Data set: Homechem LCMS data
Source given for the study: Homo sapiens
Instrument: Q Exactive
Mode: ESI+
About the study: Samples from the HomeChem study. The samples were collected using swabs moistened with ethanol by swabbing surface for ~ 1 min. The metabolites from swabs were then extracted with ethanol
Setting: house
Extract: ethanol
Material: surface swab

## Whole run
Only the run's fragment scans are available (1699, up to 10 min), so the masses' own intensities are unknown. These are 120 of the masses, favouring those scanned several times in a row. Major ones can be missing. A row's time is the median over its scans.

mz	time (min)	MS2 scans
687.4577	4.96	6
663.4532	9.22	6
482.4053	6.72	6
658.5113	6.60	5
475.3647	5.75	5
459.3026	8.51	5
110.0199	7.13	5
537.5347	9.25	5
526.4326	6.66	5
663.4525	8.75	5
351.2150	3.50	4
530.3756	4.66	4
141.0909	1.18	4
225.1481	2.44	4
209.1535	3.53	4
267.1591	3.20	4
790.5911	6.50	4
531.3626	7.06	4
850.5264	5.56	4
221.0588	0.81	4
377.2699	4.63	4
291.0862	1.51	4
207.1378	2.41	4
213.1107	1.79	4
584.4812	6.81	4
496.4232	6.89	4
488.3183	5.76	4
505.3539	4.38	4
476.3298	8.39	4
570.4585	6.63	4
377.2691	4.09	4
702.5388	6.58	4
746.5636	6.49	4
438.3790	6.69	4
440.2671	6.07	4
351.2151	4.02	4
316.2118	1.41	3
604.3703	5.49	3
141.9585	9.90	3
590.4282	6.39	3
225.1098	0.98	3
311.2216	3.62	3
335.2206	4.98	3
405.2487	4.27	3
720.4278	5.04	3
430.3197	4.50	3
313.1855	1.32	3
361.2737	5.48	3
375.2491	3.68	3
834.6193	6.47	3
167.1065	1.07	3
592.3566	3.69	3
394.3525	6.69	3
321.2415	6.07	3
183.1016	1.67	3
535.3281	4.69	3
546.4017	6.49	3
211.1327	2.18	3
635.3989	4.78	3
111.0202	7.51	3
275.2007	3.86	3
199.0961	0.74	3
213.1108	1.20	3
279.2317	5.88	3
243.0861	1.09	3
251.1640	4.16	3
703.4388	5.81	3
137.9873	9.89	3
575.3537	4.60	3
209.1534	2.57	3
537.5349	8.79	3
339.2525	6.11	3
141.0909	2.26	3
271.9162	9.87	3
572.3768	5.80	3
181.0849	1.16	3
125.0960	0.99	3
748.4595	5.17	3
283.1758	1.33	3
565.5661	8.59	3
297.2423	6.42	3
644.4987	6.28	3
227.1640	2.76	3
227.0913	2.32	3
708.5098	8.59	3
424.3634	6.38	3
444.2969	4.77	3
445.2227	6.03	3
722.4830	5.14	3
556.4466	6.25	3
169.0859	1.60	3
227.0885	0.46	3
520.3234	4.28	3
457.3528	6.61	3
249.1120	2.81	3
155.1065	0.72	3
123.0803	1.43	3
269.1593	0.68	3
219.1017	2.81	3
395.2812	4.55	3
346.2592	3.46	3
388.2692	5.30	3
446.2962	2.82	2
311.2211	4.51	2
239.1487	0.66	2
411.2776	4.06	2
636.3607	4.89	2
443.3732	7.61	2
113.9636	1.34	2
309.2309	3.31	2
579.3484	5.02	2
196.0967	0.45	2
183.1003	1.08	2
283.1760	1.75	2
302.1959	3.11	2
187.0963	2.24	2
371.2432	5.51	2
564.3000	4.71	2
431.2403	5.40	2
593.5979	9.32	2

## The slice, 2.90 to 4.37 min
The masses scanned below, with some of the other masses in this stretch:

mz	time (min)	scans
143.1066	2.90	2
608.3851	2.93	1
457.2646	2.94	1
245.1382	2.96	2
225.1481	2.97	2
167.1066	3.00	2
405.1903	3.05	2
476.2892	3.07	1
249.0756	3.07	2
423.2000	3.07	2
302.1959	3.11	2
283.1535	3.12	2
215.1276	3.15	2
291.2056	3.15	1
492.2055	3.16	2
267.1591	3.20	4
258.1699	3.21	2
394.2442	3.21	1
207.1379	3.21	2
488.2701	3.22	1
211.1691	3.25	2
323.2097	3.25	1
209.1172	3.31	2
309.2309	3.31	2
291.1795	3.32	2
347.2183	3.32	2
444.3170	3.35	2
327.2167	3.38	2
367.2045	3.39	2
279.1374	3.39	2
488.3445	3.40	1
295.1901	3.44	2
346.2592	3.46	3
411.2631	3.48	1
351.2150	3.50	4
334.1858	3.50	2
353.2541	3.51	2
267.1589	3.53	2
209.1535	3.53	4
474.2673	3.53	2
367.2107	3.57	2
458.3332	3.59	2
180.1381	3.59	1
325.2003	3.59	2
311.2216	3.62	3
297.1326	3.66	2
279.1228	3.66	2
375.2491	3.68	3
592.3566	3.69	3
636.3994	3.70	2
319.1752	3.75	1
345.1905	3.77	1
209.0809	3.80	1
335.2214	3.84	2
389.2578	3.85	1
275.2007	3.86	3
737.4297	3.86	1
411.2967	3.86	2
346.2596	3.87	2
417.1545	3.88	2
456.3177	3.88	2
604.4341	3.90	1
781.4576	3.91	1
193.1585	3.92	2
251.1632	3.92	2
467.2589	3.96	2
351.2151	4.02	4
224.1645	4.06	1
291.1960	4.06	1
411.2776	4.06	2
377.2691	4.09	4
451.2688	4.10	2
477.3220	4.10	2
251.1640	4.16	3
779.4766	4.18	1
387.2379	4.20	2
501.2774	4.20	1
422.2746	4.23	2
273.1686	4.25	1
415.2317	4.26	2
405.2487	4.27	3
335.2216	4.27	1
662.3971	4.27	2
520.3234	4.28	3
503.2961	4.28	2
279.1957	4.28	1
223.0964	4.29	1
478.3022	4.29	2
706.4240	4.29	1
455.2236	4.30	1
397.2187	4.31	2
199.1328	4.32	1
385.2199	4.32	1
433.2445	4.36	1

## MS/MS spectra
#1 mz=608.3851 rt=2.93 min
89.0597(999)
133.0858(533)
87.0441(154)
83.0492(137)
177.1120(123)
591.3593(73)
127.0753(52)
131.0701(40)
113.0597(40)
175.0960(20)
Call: C26H54O14, [M+NH4]+: HO-PEG13-OH or an isomer (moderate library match). OCCOCCOCCOCCOCCOCCOCCOCCOCCOCCOCCOCCOCCO.
Peak formulas, by exact mass: m/z 177.1120 C8H17O4+ | m/z 133.0858 C6H13O3+ | m/z 89.0597 C4H9O2+ | m/z 87.0441 C4H7O2+

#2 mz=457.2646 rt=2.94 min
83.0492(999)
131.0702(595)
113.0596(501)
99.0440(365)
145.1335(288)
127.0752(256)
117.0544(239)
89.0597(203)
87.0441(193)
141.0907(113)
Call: Ion C20H41O11+, likely [M+H]+ of C20H40O11; structure open.
Peak formulas, by exact mass: m/z 141.0907 C8H13O2+ | m/z 131.0702 C6H11O3+ | m/z 127.0752 C7H11O2+ | m/z 117.0544 C5H9O3+ | m/z 113.0596 C6H9O2+ | m/z 99.0440 C5H7O2+ | m/z 89.0597 C4H9O2+ | m/z 87.0441 C4H7O2+ | m/z 83.0492 C5H7O+

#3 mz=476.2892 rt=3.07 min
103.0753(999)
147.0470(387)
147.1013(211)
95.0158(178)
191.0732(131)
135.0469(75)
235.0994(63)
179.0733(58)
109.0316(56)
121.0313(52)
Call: Tentative composition C20H46NO9S+.
Peak formulas, by exact mass: m/z 235.0994 C10H19O4S+ | m/z 191.0732 C8H15O3S+ | m/z 179.0733 C7H15O3S+ | m/z 147.1013 C7H15O3+ | m/z 147.0470 C6H11O2S+ | m/z 135.0469 C5H11O2S+ | m/z 121.0313 C4H9O2S+ | m/z 109.0316 C3H9O2S+ | m/z 103.0753 C5H11O2+ | m/z 95.0158 C2H7O2S+

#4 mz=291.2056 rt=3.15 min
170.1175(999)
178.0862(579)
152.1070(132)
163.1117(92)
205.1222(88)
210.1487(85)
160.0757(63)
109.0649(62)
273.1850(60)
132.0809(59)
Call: Tentative formulas, best first: C17H27N2O2+ 0.76. Assuming C17H27N2O2+: assigned ions: 210.1487 C12H20NO2+, 205.1222 C13H17O2+, 178.0862 C10H12NO2+, 170.1175 C9H16NO2+, 163.1117 C11H15O+, 160.0757 C10H10NO+, 152.1070 C9H14NO+, 132.0809 C9H10N+, 109.0649 C7H9O+.

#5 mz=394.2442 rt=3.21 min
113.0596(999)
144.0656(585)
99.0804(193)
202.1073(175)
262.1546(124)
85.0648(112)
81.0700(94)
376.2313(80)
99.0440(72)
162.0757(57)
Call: Tentative formulas, best first: C18H36NO8+ 0.84. Assuming C18H36NO8+: assigned ions: 376.2313 C18H34NO7+, 202.1073 C9H16NO4+, 162.0757 C6H12NO4+, 144.0656 C6H10NO3+, 113.0596 C6H9O2+, 99.0804 C6H11O+, 99.0440 C5H7O2+, 85.0648 C5H9O+, 81.0700 C6H9+.

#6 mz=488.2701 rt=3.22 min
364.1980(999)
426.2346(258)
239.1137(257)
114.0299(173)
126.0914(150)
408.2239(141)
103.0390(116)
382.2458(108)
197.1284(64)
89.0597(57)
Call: Tentative composition C20H42NO12+. This spectrum alone may not be enough to confirm it.

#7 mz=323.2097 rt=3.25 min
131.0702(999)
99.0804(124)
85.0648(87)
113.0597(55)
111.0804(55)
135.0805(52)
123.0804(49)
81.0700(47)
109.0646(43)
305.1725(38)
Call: By mass alone: 135.0805 C9H11O+, 131.0702 C6H11O3+, 113.0597 C6H9O2+, 111.0804 C7H11O+, 99.0804 C6H11O+, 85.0648 C5H9O+.

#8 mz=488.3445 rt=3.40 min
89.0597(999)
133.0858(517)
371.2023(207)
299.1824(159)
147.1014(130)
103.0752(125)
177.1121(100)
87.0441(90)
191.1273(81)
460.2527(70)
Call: Ion C22H50NO10+, likely [M+NH4]+ of C22H46O10; structure open.
Chance of each structure for C22H46O10 [M+NH4]+: CCCCC(O)COCCOCCOCCOCCOCCOCCOCCOCCO: 0.17 | CC(C)CC(O)COCCOCCOCCOCCOCCOCCOCCOCCO: 0.04 | CCC(C)C(O)COCCOCCOCCOCCOCCOCCOCCOCCO: 0.04 | CCCCOCCOCCOCCOCCOCCOCCOCCOCCOCCO: 0.04 | other: 0.71
Peak formulas, by exact mass: m/z 191.1273 C9H19O4+ | m/z 177.1121 C8H17O4+ | m/z 147.1014 C7H15O3+ | m/z 133.0858 C6H13O3+ | m/z 103.0752 C5H11O2+ | m/z 89.0597 C4H9O2+ | m/z 87.0441 C4H7O2+

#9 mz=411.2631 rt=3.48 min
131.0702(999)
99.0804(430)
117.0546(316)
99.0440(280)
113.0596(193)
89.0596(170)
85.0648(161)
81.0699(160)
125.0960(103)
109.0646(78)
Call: Tentative formulas, best first: C25H35N2O3+ 0.38. By mass alone: 131.0702 C6H11O3+, 125.0960 C8H13O+, 117.0546 C5H9O3+, 113.0596 C6H9O2+, 109.0646 C7H9O+, 99.0804 C6H11O+, 99.0440 C5H7O2+, 89.0596 C4H9O2+, 85.0648 C5H9O+, 81.0699 C6H9+.

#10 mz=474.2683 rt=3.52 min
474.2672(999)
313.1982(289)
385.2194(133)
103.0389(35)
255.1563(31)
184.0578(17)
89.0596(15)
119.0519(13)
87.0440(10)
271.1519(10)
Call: Tentative formulas, best first: C27H40NO4S+ 0.10. By mass alone: 103.0389 C4H7O3+, 89.0596 C4H9O2+.

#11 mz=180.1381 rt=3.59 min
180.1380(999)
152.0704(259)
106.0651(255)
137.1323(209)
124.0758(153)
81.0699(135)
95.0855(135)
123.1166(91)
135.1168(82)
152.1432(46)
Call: Composition C11H18NO+; not identified further.
Peak formulas, by exact mass: m/z 180.1380 C11H18NO+ (precursor) | m/z 152.1432 C10H18N+ | m/z 137.1323 C10H17+ | m/z 135.1168 C10H15+ | m/z 124.0758 C7H10NO+ | m/z 123.1166 C9H15+ | m/z 106.0651 C7H8N+ | m/z 95.0855 C7H11+ | m/z 81.0699 C6H9+

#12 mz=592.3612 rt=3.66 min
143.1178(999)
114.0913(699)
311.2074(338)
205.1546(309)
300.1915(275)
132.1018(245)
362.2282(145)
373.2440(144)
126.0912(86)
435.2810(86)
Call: By mass alone: 143.1178 C7H15N2O+, 132.1018 C6H14NO2+, 126.0912 C7H12NO+, 114.0913 C6H12NO+.

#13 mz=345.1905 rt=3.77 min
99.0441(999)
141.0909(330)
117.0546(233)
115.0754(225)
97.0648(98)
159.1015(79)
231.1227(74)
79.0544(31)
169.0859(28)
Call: Tentative composition C17H29O7+.
Peak formulas, by exact mass: m/z 231.1227 C11H19O5+ | m/z 159.1015 C8H15O3+ | m/z 141.0909 C8H13O2+ | m/z 117.0546 C5H9O3+ | m/z 115.0754 C6H11O2+ | m/z 99.0441 C5H7O2+ | m/z 97.0648 C6H9O+

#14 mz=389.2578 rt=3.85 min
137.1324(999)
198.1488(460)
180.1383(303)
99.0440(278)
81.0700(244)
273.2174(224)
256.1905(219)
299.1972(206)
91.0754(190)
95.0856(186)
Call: By mass alone: 137.1324 C10H17+, 99.0440 C5H7O2+, 95.0856 C7H11+, 91.0754 C4H11O2+, 81.0700 C6H9+.

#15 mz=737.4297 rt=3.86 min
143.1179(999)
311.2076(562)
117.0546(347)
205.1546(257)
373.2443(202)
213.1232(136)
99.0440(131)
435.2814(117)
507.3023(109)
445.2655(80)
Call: By mass alone: 143.1179 C7H15N2O+, 117.0546 C5H9O3+, 99.0440 C5H7O2+.

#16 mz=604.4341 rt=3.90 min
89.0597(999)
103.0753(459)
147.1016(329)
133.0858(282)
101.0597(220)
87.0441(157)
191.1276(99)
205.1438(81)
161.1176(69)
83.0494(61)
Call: Tentative formulas, best first: C32H63NO7P+ 0.75. If right, neutral C32H62NO7P, [M+H]+. Assuming C32H63NO7P+: assigned product ions: 205.1438 C10H21O4+, 191.1276 C9H19O4+, 161.1176 C8H17O3+, 147.1016 C7H15O3+, 103.0753 C5H11O2+, 101.0597 C5H9O2+, 87.0441 C4H7O2+, 83.0494 C5H7O+.

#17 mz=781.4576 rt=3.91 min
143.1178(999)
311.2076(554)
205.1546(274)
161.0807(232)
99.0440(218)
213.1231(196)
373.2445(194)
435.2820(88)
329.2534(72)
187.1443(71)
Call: Tentative composition C38H69O16+. Another ion of the same compound would help confirm this. Some main peaks are unassigned, so the spectrum may be mixed.

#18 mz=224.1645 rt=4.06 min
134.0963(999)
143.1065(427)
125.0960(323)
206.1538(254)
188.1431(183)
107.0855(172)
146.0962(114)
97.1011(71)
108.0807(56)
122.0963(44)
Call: Composition C13H22NO2+; not identified further.
Peak formulas, by exact mass: m/z 206.1538 C13H20NO+ | m/z 188.1431 C13H18N+ | m/z 146.0962 C10H12N+ | m/z 143.1065 C8H15O2+ | m/z 134.0963 C9H12N+ | m/z 125.0960 C8H13O+ | m/z 122.0963 C8H12N+ | m/z 108.0807 C7H10N+ | m/z 107.0855 C8H11+ | m/z 97.1011 C7H13+

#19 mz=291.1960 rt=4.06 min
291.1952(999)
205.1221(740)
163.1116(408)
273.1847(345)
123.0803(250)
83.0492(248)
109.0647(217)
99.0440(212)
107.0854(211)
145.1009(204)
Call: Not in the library, but it fragments like Normethandrone (CC1(O)CCC2C3CCC4=CC(=O)CCC4C3CCC21C) offset by +1.9793 = +O -CH2. Ion C18H27O3+, neutral C18H26O3. The link is tentative.
Peak formulas, by exact mass: m/z 291.1952 C18H27O3+ (precursor) | m/z 273.1847 C18H25O2+ | m/z 163.1116 C11H15O+ | m/z 145.1009 C11H13+ | m/z 123.0803 C8H11O+ | m/z 109.0647 C7H9O+ | m/z 107.0854 C8H11+ | m/z 83.0492 C5H7O+

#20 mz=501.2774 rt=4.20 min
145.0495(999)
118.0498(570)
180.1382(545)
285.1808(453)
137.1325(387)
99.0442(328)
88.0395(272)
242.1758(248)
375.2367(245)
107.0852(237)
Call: Tentative formulas, best first: C28H41N2O4S+ 0.22. By mass alone: 137.1325 C10H17+, 118.0498 C4H8NO3+, 107.0852 C8H11+, 99.0442 C5H7O2+, 88.0395 C3H6NO2+.

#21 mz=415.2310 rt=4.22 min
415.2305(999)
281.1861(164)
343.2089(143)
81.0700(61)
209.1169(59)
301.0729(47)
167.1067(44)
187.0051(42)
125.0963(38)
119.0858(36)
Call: Tentative composition C21H35O8+. This scan alone may not settle the call.
Peak formulas, by exact mass: m/z 415.2305 C21H35O8+ (precursor) | m/z 209.1169 C12H17O3+ | m/z 167.1067 C10H15O2+ | m/z 125.0963 C8H13O+ | m/z 119.0858 C9H11+ | m/z 81.0700 C6H9+

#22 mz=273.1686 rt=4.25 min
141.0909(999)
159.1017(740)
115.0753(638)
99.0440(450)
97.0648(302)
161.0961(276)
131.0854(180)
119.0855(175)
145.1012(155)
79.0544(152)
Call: Tentative composition C14H25O5+. This scan alone may not settle the call.
Peak formulas, by exact mass: m/z 161.0961 C11H13O+ | m/z 159.1017 C8H15O3+ | m/z 145.1012 C11H13+ | m/z 141.0909 C8H13O2+ | m/z 131.0854 C10H11+ | m/z 119.0855 C9H11+ | m/z 115.0753 C6H11O2+ | m/z 99.0440 C5H7O2+ | m/z 97.0648 C6H9O+ | m/z 79.0544 C6H7+

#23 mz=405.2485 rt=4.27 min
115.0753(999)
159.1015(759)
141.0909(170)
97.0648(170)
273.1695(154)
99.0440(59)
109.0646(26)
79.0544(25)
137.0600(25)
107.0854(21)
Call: Tentative composition C20H37O8+. This scan alone may not settle the call.
Peak formulas, by exact mass: m/z 273.1695 C14H25O5+ | m/z 159.1015 C8H15O3+ | m/z 141.0909 C8H13O2+ | m/z 115.0753 C6H11O2+ | m/z 99.0440 C5H7O2+ | m/z 97.0648 C6H9O+

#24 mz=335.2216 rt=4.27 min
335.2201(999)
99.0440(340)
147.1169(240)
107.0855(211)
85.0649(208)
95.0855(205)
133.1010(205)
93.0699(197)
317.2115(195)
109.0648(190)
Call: Level 3: related to the [M+H]+ ion of Corticosterone, CC12CCC(=O)C=C1CCC1C2C(O)CC2(C)C(C(=O)CO)CCC12, with -C (-12.0000 Da). Ion C20H31O4+, neutral C20H30O4. The scaffold is a hypothesis.
Peak formulas, by exact mass: m/z 335.2201 C20H31O4+ (precursor) | m/z 147.1169 C11H15+ | m/z 133.1010 C10H13+ | m/z 109.0648 C7H9O+ | m/z 107.0855 C8H11+ | m/z 95.0855 C7H11+ | m/z 93.0699 C7H9+ | m/z 85.0649 C5H9O+

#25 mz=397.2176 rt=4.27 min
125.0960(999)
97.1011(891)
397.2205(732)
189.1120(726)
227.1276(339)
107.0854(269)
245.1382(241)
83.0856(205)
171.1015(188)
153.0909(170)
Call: Tentative formulas, best first: C19H34NaO7+ 0.11; C18H38O5PS+ 0.09. By mass alone: 171.1015 C9H15O3+, 125.0960 C8H13O+, 107.0854 C8H11+, 97.1011 C7H13+, 83.0856 C6H11+.

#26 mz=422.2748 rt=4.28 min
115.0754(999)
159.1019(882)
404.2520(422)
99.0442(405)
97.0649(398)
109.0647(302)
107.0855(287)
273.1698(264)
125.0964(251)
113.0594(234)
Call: Ion C20H40NO8+, likely [M+NH4]+ of C20H36O8; structure open. This scan alone may not settle the call.
Peak formulas, by exact mass: m/z 273.1698 C14H25O5+ | m/z 159.1019 C8H15O3+ | m/z 125.0964 C8H13O+ | m/z 115.0754 C6H11O2+ | m/z 113.0594 C6H9O2+ | m/z 109.0647 C7H9O+ | m/z 107.0855 C8H11+ | m/z 99.0442 C5H7O2+ | m/z 97.0649 C6H9O+

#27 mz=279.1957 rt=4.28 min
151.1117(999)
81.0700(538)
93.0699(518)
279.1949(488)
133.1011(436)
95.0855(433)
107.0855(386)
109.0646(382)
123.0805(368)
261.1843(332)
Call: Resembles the [M+H]+ spectrum of 6-Oxocativic acid (CC1=CC(=O)C2C(C)(C)CCCC2(C)C1CCC(C)CC(=O)O, m/z 321.2424); the precursor differs by -C3H6. That gives C17H26O3 ([M+H]+). The link is tentative.
Peak formulas, by exact mass: m/z 279.1949 C17H27O3+ (precursor) | m/z 261.1843 C17H25O2+ | m/z 151.1117 C10H15O+ | m/z 133.1011 C10H13+ | m/z 123.0805 C8H11O+ | m/z 109.0646 C7H9O+ | m/z 107.0855 C8H11+ | m/z 95.0855 C7H11+ | m/z 93.0699 C7H9+ | m/z 81.0700 C6H9+

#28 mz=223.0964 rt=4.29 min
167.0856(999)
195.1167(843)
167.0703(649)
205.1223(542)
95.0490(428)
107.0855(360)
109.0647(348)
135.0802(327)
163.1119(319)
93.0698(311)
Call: Ion C12H15O4+, likely [M+H]+ of C12H14O4; structure open.
Peak formulas, by exact mass: m/z 167.0703 C9H11O3+ | m/z 135.0802 C9H11O+ | m/z 109.0647 C7H9O+ | m/z 107.0855 C8H11+ | m/z 95.0490 C6H7O+ | m/z 93.0698 C7H9+

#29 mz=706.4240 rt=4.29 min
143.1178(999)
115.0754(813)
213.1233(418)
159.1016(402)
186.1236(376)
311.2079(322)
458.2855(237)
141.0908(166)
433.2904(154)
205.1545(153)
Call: Tentative formulas, best first: C35H61N3NaO10+ 0.14. By mass alone: 159.1016 C8H15O3+, 143.1178 C7H15N2O+, 141.0908 C8H13O2+, 115.0754 C6H11O2+.

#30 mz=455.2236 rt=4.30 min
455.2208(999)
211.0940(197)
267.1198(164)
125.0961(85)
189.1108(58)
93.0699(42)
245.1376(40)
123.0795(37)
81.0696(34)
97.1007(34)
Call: By mass alone: 125.0961 C8H13O+, 97.1007 C7H13+, 93.0699 C7H9+, 81.0696 C6H9+.

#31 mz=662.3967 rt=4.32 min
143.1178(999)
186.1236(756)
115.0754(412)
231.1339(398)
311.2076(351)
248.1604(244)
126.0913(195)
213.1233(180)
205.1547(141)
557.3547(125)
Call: By mass alone: 143.1178 C7H15N2O+, 126.0913 C7H12NO+, 115.0754 C6H11O2+.

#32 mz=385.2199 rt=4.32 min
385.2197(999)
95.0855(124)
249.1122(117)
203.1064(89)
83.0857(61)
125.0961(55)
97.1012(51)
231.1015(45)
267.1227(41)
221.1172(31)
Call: Tentative composition C20H33O7+. This scan alone may not settle the call.
Peak formulas, by exact mass: m/z 385.2197 C20H33O7+ (precursor) | m/z 267.1227 C14H19O5+ | m/z 221.1172 C13H17O3+ | m/z 203.1064 C13H15O2+ | m/z 125.0961 C8H13O+ | m/z 97.1012 C7H13+ | m/z 95.0855 C7H11+ | m/z 83.0857 C6H11+

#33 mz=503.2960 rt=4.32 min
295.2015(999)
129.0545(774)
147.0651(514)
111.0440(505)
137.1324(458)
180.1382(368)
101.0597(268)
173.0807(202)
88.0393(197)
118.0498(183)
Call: Ion C24H43N2O9+, likely [M+H]+ of C24H42N2O9; structure open.
Peak formulas, by exact mass: m/z 295.2015 C16H27N2O3+ | m/z 180.1382 C11H18NO+ | m/z 173.0807 C8H13O4+ | m/z 147.0651 C6H11O4+ | m/z 137.1324 C10H17+ | m/z 129.0545 C6H9O3+ | m/z 118.0498 C4H8NO3+ | m/z 111.0440 C6H7O2+ | m/z 101.0597 C5H9O2+ | m/z 88.0393 C3H6NO2+

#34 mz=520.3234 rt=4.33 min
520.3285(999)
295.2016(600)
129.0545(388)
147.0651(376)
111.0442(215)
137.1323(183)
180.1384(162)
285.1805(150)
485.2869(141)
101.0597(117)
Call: Tentative formulas, best first: C24H46N3O9+ 0.36; C25H50N3O4S2+ 0.21; C27H47NNaO7+ 0.09. Mass differences fit H2O + NH3 to 485.2869. By mass alone: 137.1323 C10H17+, 129.0545 C6H9O3+, 111.0442 C6H7O2+, 101.0597 C5H9O2+.

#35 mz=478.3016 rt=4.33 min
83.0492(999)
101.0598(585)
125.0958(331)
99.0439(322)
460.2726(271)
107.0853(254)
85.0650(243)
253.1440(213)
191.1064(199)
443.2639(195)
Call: Tentative composition C23H44NO9+.
Peak formulas, by exact mass: m/z 443.2639 C23H39O8+ | m/z 253.1440 C14H21O4+ | m/z 191.1064 C12H15O2+ | m/z 125.0958 C8H13O+ | m/z 107.0853 C8H11+ | m/z 101.0598 C5H9O2+ | m/z 99.0439 C5H7O2+ | m/z 85.0650 C5H9O+ | m/z 83.0492 C5H7O+

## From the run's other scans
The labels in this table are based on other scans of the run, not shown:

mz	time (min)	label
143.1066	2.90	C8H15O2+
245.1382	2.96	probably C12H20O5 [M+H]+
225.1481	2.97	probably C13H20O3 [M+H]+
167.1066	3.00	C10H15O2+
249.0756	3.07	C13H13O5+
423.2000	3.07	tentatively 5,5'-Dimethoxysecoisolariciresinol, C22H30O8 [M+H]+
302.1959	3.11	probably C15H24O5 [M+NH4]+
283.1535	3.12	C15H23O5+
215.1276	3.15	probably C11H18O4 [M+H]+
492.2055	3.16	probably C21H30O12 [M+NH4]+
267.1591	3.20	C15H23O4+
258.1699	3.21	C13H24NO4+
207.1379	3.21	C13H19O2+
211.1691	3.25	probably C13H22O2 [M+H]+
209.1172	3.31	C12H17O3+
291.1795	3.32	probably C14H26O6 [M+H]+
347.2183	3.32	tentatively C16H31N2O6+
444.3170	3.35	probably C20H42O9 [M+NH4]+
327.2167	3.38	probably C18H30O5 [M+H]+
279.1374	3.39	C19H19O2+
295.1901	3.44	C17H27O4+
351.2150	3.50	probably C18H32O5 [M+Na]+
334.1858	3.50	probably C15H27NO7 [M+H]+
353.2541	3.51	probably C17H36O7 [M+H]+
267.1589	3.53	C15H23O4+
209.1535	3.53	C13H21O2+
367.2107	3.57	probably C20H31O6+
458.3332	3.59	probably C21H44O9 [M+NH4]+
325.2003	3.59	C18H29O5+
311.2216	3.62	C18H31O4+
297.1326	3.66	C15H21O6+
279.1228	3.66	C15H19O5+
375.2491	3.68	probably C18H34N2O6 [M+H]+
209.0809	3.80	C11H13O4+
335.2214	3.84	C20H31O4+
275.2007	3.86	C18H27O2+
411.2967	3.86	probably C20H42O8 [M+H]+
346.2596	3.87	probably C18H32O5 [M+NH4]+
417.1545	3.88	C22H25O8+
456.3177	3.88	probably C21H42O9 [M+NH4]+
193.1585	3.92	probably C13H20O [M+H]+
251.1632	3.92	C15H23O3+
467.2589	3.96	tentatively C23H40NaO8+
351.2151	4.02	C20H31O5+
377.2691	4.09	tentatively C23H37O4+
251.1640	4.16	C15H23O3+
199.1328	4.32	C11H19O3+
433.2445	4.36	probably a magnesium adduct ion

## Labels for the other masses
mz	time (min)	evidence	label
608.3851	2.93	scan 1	tentatively HO-PEG13-OH or an isomer, C26H54O14 [M+NH4]+, usually a lab contaminant
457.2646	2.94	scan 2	probably C20H40O11 [M+H]+
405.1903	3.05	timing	probably [M+H-H2O]+ of the molecule that gives 423.2000 (tentatively 5,5'-Dimethoxysecoisolariciresinol)
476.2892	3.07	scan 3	tentatively C20H46NO9S+
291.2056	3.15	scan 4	unlabelled
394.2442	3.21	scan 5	unlabelled
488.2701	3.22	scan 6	tentatively C20H42NO12+
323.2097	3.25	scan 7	unlabelled
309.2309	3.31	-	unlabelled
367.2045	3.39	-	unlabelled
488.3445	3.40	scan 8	probably C22H46O10 [M+NH4]+
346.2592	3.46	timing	probably [M+NH4]+ of the molecule that gives 351.2150 (C18H32O5)
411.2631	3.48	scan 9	unlabelled
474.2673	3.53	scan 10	unlabelled
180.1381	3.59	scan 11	C11H18NO+
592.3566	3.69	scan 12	unlabelled
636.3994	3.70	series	likely an ethoxylated polymer, in a series with steps of C2H4O
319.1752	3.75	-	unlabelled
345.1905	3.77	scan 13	tentatively C17H29O7+
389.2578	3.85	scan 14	unlabelled
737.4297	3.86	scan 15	unlabelled
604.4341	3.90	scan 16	unlabelled
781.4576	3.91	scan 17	tentatively C38H69O16+ (the spectrum may be mixed)
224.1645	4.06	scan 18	C13H22NO2+
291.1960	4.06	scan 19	C18H27O3+
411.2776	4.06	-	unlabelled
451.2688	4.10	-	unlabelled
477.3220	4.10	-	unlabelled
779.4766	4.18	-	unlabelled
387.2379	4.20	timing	probably [M+H-H2O]+ of the molecule that gives 422.2746 (C20H36O8)
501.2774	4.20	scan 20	unlabelled
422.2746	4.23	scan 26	probably C20H36O8 [M+NH4]+
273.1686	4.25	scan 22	tentatively C14H25O5+
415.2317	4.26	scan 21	tentatively C21H35O8+
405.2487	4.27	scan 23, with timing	probably [M+H]+ of the molecule that gives 422.2746 (C20H36O8)
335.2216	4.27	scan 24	probably C20H30O4 [M+H]+
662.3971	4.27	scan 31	unlabelled
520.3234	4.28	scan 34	unlabelled
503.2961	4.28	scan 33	probably C24H42N2O9 [M+H]+
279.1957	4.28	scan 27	probably C17H26O3 [M+H]+
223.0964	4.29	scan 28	probably C12H14O4 [M+H]+
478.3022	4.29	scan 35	tentatively C23H44NO9+
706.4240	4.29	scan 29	unlabelled
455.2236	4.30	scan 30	unlabelled
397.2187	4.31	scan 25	unlabelled
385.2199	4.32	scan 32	tentatively C20H33O7+

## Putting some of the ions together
- At 3.07 min, 2 masses probably come from one molecule, tentatively 5,5'-Dimethoxysecoisolariciresinol (C22H30O8): 423.2000 [M+H]+ and 405.1903 [M+H-H2O]+.
- At 3.50 min, 2 masses probably come from one molecule, C18H32O5: 351.2150 [M+Na]+ and 346.2592 [M+NH4]+.
- At 4.23 min, 3 masses probably come from one molecule, C20H36O8: 422.2746 [M+NH4]+, 405.2487 [M+H]+ and 387.2379 [M+H-H2O]+.